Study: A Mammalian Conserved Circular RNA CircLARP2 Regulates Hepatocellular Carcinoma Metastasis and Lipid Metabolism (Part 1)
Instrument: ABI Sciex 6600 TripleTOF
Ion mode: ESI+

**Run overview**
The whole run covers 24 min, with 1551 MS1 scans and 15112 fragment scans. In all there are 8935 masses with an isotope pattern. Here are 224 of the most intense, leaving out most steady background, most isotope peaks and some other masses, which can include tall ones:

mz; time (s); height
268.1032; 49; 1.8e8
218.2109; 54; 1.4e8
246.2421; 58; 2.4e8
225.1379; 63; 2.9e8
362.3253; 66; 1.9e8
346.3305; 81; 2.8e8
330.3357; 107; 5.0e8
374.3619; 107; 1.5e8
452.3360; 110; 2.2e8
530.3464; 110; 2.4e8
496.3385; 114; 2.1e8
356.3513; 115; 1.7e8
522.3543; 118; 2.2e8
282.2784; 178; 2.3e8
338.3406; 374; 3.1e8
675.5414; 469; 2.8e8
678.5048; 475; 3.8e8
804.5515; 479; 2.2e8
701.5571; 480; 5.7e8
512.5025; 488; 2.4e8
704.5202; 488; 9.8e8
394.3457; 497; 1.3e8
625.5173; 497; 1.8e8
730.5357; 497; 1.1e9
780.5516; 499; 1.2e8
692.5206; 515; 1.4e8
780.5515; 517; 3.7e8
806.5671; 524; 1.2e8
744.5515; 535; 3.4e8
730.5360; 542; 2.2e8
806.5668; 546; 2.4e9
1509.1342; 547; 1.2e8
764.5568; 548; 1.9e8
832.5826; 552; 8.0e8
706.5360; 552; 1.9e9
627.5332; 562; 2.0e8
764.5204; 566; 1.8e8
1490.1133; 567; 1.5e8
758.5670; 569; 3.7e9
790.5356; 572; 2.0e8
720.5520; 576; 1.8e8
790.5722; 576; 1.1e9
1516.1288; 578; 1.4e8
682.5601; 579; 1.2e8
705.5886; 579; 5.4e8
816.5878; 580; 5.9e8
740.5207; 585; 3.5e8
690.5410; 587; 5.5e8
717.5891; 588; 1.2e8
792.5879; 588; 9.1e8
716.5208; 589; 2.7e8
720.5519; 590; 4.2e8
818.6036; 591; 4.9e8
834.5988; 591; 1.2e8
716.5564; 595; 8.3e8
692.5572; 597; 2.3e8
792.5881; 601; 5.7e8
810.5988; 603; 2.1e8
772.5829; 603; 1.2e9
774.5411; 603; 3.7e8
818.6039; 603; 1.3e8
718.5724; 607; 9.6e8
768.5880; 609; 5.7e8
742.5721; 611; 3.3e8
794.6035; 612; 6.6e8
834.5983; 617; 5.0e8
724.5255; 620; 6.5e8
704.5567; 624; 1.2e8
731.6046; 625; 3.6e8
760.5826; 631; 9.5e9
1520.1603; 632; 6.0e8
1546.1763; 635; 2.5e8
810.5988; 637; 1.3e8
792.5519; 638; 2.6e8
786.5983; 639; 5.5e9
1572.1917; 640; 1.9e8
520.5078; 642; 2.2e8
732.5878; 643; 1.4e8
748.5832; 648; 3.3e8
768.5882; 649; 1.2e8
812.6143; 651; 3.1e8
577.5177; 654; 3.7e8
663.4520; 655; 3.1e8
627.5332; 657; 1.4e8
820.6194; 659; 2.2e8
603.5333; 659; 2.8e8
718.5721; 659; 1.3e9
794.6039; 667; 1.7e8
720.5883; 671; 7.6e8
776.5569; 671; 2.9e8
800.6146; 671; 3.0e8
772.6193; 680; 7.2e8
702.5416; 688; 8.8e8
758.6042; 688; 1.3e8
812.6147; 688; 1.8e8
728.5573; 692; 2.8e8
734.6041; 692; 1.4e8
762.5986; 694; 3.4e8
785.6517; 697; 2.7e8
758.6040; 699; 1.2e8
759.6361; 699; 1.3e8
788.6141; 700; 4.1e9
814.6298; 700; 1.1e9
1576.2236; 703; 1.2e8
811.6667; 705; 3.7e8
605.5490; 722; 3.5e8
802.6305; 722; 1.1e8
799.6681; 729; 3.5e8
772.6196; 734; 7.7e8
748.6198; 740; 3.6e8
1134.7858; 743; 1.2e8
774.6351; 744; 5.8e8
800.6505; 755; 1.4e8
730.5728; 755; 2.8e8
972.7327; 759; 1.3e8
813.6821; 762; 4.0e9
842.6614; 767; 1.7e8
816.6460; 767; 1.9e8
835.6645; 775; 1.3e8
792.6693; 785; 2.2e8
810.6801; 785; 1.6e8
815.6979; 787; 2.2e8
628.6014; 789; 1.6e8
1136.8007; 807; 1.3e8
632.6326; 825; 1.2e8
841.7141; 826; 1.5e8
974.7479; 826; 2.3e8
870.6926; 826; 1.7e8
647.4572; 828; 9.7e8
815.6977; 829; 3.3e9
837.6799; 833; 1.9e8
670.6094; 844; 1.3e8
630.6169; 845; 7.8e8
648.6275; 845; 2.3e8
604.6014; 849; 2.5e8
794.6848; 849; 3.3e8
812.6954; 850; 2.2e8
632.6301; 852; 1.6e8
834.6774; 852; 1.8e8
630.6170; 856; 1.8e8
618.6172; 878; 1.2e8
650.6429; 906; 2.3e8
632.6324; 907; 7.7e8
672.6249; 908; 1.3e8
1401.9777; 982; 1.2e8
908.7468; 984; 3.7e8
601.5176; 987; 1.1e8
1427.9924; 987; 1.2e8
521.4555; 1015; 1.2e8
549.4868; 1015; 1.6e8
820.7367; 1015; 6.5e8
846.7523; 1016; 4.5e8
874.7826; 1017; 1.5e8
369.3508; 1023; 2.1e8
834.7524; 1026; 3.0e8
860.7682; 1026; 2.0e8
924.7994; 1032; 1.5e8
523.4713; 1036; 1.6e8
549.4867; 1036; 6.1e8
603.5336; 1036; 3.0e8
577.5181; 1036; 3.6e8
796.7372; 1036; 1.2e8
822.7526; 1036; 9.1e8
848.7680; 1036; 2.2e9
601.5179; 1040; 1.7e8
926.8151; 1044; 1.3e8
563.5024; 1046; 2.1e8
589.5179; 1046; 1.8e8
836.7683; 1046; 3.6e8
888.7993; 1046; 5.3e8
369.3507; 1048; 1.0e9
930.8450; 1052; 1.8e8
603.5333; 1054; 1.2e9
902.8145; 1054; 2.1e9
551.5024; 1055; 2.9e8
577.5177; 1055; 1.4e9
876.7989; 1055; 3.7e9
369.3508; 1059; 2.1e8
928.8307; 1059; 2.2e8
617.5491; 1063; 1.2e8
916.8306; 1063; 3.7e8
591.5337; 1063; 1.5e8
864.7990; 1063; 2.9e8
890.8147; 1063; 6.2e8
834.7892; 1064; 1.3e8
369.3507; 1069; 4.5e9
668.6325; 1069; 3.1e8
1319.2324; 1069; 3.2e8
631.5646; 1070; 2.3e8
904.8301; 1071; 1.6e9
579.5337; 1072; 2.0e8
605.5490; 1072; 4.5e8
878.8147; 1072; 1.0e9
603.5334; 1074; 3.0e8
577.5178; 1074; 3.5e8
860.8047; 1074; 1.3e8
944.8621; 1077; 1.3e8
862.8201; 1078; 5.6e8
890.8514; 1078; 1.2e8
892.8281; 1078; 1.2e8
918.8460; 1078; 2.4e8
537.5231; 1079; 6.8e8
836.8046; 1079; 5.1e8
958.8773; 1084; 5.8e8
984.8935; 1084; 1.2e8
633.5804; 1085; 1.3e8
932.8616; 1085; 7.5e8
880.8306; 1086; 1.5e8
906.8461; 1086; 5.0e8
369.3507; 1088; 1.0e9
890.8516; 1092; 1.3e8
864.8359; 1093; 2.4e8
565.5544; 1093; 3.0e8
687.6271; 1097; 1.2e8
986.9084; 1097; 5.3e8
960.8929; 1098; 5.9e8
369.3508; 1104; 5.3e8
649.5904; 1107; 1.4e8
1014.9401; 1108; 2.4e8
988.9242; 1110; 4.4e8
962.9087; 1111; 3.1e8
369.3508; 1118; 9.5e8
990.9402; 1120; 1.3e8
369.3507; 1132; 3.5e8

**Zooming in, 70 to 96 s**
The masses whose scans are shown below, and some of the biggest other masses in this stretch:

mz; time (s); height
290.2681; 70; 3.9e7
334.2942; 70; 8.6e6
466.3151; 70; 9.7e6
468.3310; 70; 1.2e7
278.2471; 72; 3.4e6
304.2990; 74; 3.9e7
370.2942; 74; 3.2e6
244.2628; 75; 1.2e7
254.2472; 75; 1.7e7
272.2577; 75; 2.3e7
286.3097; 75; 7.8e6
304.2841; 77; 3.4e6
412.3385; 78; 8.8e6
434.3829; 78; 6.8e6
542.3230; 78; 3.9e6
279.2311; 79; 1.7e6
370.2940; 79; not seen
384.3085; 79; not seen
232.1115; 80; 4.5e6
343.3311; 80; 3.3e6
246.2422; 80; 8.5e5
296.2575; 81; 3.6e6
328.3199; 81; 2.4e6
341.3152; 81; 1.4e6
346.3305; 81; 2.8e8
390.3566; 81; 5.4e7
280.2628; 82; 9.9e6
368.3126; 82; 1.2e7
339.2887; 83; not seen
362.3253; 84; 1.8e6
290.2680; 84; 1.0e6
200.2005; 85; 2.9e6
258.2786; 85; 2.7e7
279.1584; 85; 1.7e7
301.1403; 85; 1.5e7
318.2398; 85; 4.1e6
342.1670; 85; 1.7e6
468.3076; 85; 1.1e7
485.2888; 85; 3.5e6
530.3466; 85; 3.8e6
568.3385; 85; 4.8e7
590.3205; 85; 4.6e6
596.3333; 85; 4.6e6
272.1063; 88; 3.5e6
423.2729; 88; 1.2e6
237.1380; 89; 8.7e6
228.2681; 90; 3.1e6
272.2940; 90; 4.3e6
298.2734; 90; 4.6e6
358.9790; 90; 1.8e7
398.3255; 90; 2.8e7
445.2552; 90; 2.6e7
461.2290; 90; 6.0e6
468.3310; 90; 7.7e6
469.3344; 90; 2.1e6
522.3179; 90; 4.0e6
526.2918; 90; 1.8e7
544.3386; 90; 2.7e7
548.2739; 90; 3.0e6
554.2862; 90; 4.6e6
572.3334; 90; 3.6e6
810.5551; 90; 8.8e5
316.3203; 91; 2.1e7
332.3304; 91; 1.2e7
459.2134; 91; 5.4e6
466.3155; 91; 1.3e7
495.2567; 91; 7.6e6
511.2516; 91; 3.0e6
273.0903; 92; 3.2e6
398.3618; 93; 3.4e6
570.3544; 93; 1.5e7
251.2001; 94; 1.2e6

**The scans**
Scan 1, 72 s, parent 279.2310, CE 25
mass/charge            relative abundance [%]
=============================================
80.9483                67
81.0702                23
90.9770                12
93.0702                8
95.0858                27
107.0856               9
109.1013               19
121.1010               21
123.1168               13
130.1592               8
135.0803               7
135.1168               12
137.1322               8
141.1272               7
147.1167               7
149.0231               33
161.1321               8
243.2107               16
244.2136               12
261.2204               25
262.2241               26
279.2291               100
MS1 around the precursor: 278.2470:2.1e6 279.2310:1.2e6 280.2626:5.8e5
Precursor loses H2O to 261.2204, 2 H2O to 243.2107. Low-mass fragments fit 123.1168 C9H15+, 121.1010 C9H13+, 109.1013 C8H13+, 95.0858 C7H11+, 81.0702 C6H9+.

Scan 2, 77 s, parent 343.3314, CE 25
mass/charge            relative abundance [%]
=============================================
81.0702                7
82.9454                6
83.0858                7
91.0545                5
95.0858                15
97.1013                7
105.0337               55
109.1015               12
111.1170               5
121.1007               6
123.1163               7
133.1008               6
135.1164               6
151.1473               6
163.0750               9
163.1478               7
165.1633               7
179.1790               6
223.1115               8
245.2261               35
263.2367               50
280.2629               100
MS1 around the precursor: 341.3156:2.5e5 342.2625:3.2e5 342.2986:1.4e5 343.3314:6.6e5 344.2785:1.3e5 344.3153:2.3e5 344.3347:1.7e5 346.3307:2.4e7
Ion formula probably C20H43N2O2+. Another ion of the same compound would help confirm this.

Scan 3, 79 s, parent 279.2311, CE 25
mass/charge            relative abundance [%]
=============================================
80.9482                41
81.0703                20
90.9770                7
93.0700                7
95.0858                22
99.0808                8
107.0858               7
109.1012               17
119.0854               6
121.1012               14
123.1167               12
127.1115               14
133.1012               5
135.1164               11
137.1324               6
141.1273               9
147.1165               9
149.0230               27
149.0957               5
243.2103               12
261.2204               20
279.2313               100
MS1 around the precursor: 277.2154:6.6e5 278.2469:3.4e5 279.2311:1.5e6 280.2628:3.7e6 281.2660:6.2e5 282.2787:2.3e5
Assigned product ions: 127.1115 C8H15O+, 109.1012 C8H13+, 95.0858 C7H11+, 81.0703 C6H9+. Ion formula C18H31O2+; adduct and structure open. Likely class: Fatty Acyls. Possibly formed in the source.

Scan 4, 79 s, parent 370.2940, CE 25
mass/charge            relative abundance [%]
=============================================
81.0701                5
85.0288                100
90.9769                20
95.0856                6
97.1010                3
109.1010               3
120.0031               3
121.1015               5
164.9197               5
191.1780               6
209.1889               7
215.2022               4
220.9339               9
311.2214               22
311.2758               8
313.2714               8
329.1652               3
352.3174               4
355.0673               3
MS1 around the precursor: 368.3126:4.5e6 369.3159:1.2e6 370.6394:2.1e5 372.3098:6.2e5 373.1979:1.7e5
A weak lead: CAR 14:1, C21H40NO4, [M]+. This scan alone may not settle the call.

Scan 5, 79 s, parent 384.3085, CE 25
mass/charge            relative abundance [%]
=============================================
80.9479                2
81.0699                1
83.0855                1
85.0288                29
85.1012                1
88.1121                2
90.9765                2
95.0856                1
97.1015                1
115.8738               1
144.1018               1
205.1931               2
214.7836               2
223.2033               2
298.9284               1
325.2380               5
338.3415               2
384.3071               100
Assigned product ions: 325.2380 C19H33O4+, 97.1015 C7H13+, 88.1121 C5H14N+, 85.0288 C4H5O2+, 81.0699 C6H9+. [M+H]+ of CAR 15:1, C22H41NO4 (rule-based lipid annotation).

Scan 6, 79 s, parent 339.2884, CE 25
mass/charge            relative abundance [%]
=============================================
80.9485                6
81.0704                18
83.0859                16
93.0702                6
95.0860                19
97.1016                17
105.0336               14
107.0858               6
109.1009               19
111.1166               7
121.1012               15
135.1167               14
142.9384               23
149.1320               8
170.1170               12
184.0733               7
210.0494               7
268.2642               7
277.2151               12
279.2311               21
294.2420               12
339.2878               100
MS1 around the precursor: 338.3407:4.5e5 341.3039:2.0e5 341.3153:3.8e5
Low-mass fragments fit 109.1009 C8H13+, 97.1016 C7H13+, 95.0860 C7H11+, 83.0859 C6H11+, 81.0704 C6H9+.

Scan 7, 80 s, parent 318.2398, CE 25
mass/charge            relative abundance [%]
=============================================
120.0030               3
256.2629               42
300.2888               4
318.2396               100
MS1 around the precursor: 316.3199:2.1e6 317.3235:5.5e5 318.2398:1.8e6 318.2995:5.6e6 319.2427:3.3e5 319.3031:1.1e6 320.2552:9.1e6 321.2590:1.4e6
Ion formula C18H33NNaO2+; adduct and structure open. Another ion of the same compound would help confirm this. The spectrum may be mixed.

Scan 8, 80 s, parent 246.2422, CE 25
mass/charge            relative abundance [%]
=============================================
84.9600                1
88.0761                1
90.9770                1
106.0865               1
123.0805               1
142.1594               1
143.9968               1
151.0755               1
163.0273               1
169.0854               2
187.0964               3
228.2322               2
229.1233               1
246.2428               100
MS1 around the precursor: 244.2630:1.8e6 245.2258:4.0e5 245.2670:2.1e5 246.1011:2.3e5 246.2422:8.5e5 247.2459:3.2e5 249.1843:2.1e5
Precursor loses H2O to 228.2322. Low-mass fragments fit 142.1594 C9H20N+, 106.0865 C4H12NO2+, 88.0761 C4H10NO+.

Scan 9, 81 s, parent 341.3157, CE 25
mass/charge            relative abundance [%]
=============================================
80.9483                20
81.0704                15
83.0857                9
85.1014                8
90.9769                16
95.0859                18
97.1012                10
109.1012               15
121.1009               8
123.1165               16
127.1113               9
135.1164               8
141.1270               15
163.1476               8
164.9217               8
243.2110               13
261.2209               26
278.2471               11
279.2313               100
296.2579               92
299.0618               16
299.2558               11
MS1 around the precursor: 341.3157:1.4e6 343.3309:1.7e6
Ion formula probably C20H41N2O2+. Another ion of the same compound would help confirm this.

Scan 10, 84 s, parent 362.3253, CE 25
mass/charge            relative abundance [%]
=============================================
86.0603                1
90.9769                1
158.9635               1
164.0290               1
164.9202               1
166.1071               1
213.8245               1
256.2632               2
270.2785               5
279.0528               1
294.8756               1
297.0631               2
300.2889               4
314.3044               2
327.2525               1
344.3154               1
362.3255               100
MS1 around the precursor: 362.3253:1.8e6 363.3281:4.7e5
Fragments: 344.3154 C20H42NO3+, 300.2889 C18H38NO2+, 270.2785 C17H36NO+, 256.2632 C16H34NO+, 166.1071 C6H16NO4+, 86.0603 C4H8NO+. Ion formula probably C20H44NO4+.
Possible structures (probability):
3-[2,3-dihydroxypropyl(tetradecyl)amino]propane-1,2-diol, CCCCCCCCCCCCCCN(CC(O)CO)CC(O)CO as [M+H]+, p=0.08
CCCCCCCCCCCCCC[N+](CO)(CCO)CC(O)CO as [M]+ (in silico), p=0.06
CCCCCCCCCCCCCC[N+](CCO)(CCO)CC(O)O as [M]+ (in silico), p=0.05
not listed, p=0.81

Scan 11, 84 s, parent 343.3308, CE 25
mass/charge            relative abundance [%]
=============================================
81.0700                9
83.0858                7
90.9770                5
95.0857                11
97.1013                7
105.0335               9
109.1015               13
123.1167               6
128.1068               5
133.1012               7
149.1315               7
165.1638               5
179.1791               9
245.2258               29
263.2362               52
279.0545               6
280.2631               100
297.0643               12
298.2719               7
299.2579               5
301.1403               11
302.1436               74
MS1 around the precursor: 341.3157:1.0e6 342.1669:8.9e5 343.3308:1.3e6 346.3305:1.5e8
Low-mass fragments fit 109.1015 C8H13+, 97.1013 C7H13+, 95.0857 C7H11+, 83.0858 C6H11+, 81.0700 C6H9+.

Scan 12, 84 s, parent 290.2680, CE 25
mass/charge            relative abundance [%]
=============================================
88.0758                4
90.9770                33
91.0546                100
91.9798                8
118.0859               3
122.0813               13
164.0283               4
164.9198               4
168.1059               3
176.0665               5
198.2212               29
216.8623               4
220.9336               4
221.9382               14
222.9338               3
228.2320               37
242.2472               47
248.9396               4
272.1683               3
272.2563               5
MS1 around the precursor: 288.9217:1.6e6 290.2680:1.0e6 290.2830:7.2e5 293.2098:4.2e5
Tentative formulas, best first: C16H36NO3+, score 0.89. If C16H36NO3+: peaks explained: 242.2472 C15H32NO+, 228.2320 C14H30NO+, 198.2212 C13H28N+, 91.0546 C7H7+.

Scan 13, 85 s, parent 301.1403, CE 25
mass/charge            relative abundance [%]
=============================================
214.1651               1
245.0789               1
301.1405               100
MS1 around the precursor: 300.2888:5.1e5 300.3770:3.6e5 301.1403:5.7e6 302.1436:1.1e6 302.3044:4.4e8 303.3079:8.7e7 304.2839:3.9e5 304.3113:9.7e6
Ion formula probably C16H22NaO4+. This scan alone may not settle the call.

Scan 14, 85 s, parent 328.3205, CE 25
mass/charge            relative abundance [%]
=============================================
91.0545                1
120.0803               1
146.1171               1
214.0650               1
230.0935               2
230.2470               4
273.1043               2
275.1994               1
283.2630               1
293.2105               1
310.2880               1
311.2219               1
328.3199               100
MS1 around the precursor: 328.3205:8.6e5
Peaks explained: 283.2630 C18H35O2+, 146.1171 C7H16NO2+, 91.0545 C7H7+. Ion formula C20H42NO2+; adduct and structure open.

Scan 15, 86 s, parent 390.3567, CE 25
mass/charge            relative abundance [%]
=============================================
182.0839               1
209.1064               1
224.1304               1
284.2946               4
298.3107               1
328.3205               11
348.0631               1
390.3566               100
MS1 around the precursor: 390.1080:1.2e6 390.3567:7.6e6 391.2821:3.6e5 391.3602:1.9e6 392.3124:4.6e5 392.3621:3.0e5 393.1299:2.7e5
Assigned ions: 328.3205 C20H42NO2+, 284.2946 C18H38NO+. [M+H]+ of C22H47NO4; a weak lead is CCCCCCCCCCCCCCN(CCOCCO)CCOCCO or something close to it.

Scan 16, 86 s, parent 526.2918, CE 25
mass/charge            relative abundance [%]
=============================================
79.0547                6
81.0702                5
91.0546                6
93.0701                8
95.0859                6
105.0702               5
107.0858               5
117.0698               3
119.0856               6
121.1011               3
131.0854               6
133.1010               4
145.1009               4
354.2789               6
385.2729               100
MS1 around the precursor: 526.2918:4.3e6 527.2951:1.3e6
Fragments are those of a lysophosphatidylethanolamine. Mass fits LPE 22:6, C27H44NO7P, as [M+H]+.

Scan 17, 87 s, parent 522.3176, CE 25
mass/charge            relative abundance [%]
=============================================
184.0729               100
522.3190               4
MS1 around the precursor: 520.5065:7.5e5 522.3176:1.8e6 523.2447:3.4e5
Ion formula probably C25H49NO8P+. Likely class: Glycerophospholipids.

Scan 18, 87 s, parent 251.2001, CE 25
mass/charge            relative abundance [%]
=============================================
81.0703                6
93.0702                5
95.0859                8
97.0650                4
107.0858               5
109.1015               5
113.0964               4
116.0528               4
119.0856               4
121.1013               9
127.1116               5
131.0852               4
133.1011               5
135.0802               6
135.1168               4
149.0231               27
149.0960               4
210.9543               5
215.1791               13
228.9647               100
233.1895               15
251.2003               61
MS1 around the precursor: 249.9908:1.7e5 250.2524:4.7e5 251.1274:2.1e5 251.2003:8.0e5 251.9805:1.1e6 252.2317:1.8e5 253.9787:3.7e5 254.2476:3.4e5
Ion formula C16H27O2+; adduct and structure open. This scan alone may not settle the call. Much of the strong signal is not assigned to this ion.

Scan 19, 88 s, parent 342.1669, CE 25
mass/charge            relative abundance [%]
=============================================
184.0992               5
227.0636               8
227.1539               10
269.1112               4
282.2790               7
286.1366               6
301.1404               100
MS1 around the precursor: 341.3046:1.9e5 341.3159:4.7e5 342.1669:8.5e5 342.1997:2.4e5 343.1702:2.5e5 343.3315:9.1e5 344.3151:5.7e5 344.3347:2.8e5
Tentative formulas, best first: C13H29NO7P+, score 0.22.

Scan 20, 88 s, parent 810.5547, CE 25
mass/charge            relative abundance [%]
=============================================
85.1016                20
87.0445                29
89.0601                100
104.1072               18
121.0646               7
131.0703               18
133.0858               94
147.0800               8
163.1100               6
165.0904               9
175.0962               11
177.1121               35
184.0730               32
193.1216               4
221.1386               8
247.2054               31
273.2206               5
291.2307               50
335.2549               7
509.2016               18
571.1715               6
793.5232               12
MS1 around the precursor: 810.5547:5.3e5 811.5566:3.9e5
Low-mass fragments fit 133.0858 C6H13O3+, 131.0703 C6H11O3+, 89.0601 C4H9O2+, 87.0445 C4H7O2+, 85.1016 C6H13+. Often a marker: 133.0858 (polyethylene glycol unit), 89.0601 (polyethylene glycol unit); isomers are possible.

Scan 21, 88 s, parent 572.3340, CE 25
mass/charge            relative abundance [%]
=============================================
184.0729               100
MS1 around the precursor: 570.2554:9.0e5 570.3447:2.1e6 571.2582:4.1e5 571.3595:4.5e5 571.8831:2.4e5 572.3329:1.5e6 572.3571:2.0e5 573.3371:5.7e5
Ion formula probably C29H51NO8P+.

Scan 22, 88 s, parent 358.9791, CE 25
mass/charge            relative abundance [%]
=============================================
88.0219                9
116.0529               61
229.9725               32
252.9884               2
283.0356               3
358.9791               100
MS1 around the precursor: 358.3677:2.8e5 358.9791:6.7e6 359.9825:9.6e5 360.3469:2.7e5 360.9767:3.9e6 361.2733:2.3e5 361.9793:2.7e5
Probably not a sample metabolite as such: aluminium adduct ion, AlC15H8O7S+.

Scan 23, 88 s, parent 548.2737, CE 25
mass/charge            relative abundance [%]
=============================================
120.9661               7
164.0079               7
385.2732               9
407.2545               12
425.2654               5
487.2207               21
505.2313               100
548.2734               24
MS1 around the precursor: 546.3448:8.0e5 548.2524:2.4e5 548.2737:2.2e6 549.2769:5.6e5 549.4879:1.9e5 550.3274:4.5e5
Elutes with scan 16, and the two masses fit one molecule, C27H44NO7P, as [M+H]+ there and [M+Na]+ here. Peaks explained: 505.2313 C25H39NaO7P+, 487.2207 C25H37NaO6P+, 385.2732 C25H37O3+. A weak lead: LPE 22:6, C27H44NO7P, [M+Na]+.

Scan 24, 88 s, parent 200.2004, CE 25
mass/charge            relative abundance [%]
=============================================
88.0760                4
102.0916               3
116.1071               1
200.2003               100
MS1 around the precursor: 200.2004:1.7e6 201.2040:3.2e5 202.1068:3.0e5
Peaks explained: 102.0916 C5H12NO+, 88.0760 C4H10NO+. [M+H]+ of C12H25NO; a weak lead is Dodecanamide, CCCCCCCCCCCC(N)=O or something close to it.

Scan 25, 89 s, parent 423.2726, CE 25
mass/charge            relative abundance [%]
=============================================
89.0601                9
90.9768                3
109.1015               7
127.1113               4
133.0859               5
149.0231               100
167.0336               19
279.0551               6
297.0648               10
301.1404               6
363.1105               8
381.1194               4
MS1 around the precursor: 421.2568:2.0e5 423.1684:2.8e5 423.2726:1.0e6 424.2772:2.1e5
Peaks explained: 167.0336 C8H7O4+, 149.0231 C8H5O3+, 127.1113 C8H15O+, 109.1015 C8H13+. Ion formula probably C24H39O6+.

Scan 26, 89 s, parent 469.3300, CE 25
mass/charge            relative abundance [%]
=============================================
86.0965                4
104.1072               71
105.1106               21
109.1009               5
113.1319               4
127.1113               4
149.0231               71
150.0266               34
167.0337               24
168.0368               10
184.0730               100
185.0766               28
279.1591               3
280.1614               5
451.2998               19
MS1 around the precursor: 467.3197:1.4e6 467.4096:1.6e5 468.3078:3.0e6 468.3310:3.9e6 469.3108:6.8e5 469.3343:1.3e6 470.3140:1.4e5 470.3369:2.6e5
Ion formula probably C23H51NO4PS+. What was isolated is the M+1 isotope of that ion.

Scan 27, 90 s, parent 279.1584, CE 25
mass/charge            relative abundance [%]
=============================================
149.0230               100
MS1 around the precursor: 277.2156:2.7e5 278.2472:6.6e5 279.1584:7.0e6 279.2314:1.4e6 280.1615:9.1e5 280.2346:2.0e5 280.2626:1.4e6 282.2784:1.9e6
[M+H]+ of C16H22O4; a weak lead is Dibutyl phthalate, CCCCOC(=O)c1ccccc1C(=O)OCCCC or something close to it. Likely class: Benzene and substituted derivatives.
Possible structures for C16H22O4 [M+H]+ (probability):
Dibutyl phthalate, CCCCOC(=O)c1ccccc1C(=O)OCCCC, p=0.41
Octyl hydrogen phthalate, CCCCCCCCOC(=O)c1ccccc1C(=O)O, p=0.04
Diisobutyl phthalate, CC(C)COC(=O)c1ccccc1C(=O)OCC(C)C, p=0.03
not listed, p=0.52

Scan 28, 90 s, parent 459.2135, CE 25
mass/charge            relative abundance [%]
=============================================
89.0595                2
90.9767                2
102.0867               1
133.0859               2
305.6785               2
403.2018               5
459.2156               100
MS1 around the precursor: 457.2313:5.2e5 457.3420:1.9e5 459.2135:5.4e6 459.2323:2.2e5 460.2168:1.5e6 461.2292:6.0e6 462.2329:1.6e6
Ion formula C24H36KO6+; adduct and structure open. Another ion of the same compound would help confirm this.

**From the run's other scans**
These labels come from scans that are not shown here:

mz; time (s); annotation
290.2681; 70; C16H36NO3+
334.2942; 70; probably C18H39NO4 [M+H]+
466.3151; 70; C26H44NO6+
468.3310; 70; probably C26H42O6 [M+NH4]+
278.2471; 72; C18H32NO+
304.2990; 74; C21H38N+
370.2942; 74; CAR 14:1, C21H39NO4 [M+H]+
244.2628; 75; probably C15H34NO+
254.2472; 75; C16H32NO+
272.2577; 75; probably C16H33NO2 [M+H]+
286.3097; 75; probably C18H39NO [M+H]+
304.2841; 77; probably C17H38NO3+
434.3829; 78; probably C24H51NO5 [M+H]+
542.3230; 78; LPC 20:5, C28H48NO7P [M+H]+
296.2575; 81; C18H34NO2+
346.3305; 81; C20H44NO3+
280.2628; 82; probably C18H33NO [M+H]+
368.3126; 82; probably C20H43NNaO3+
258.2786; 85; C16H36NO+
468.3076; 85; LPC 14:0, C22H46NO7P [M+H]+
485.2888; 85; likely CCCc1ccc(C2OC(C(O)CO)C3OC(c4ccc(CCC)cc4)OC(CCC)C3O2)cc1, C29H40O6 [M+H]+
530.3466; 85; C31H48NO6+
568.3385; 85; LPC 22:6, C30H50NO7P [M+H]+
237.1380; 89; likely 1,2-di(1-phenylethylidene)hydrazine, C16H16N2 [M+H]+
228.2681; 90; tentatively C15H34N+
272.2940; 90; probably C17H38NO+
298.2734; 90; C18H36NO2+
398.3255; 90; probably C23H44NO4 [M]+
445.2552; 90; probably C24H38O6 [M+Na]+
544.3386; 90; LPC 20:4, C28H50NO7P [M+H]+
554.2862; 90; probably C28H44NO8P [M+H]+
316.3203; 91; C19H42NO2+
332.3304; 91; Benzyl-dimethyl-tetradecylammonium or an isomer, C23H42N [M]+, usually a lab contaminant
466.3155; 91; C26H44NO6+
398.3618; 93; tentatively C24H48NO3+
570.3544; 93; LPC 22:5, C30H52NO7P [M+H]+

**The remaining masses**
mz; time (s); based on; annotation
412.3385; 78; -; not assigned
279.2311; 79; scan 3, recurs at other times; C18H31O2+ (perhaps background, or a peak's tail)
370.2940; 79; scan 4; tentatively CAR 14:1, C21H40NO4 [M]+ (not in the survey scan, so doubtful)
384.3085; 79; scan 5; CAR 15:1, C22H41NO4 [M+H]+ (not in the survey scan, so doubtful)
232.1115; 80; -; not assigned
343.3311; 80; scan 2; tentatively C20H43N2O2+
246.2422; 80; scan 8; not assigned
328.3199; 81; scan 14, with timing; C20H42NO2+, probably an in-source fragment of the molecule that gives 390.3566 (tentatively CCCCCCCCCCCCCCN(CCOCCO)CCOCCO or an isomer), usually a lab contaminant
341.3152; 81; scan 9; tentatively C20H41N2O2+
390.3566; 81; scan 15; tentatively CCCCCCCCCCCCCCN(CCOCCO)CCOCCO or an isomer, C22H47NO4 [M+H]+, usually a lab contaminant
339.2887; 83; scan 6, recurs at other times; not assigned (perhaps background, or a peak's tail)
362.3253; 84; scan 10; tentatively C20H44NO4+
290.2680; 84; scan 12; not assigned
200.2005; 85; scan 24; tentatively Dodecanamide or an isomer, C12H25NO [M+H]+, usually a lab contaminant
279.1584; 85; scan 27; tentatively Dibutyl phthalate or an isomer, C16H22O4 [M+H]+, usually a lab contaminant
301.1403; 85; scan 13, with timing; probably [M+Na]+ of the molecule that gives 279.1584 (tentatively Dibutyl phthalate or an isomer), usually a lab contaminant
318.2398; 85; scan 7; probably C18H33NNaO2+ (the spectrum may be mixed)
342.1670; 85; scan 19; not assigned
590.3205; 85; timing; probably [M+Na]+ of the molecule that gives 568.3385 (LPC 22:6)
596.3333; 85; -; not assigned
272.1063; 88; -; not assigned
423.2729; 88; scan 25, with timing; probably [M+H]+ of the molecule that gives 445.2552 (C24H38O6)
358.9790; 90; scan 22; probably an aluminium adduct ion
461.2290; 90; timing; probably [M+K]+ of the molecule that gives 445.2552 (C24H38O6)
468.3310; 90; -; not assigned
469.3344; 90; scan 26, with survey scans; probably an isotope peak of 468.3310
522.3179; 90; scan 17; tentatively C25H49NO8P+
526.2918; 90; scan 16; LPE 22:6, C27H44NO7P [M+H]+
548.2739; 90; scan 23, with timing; probably [M+Na]+ of the molecule that gives 526.2918 (LPE 22:6)
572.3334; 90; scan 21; tentatively C29H51NO8P+
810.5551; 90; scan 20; not assigned
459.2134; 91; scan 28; probably C24H36KO6+
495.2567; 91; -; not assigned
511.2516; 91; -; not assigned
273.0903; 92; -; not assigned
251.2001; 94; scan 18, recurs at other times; probably C16H27O2+ (the spectrum may be mixed) (perhaps background, or a peak's tail)

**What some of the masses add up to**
- At 81 s, 2 masses probably come from one molecule, tentatively CCCCCCCCCCCCCCN(CCOCCO)CCOCCO or an isomer (C22H47NO4), usually a lab contaminant: 390.3566 [M+H]+ and 328.3199 fragment.
- At 85 s, 2 masses probably come from one molecule, LPC 22:6 (C30H50NO7P): 568.3385 [M+H]+ and 590.3205 [M+Na]+.
- At 85 s, 2 masses probably come from one molecule, tentatively Dibutyl phthalate or an isomer (C16H22O4), usually a lab contaminant: 279.1584 [M+H]+ and 301.1403 [M+Na]+.
- At 90 s, 2 masses probably come from one molecule, LPE 22:6 (C27H44NO7P): 526.2918 [M+H]+ and 548.2739 [M+Na]+.
- At 90 s, 3 masses probably come from one molecule, C24H38O6: 445.2552 [M+Na]+, 423.2729 [M+H]+ and 461.2290 [M+K]+.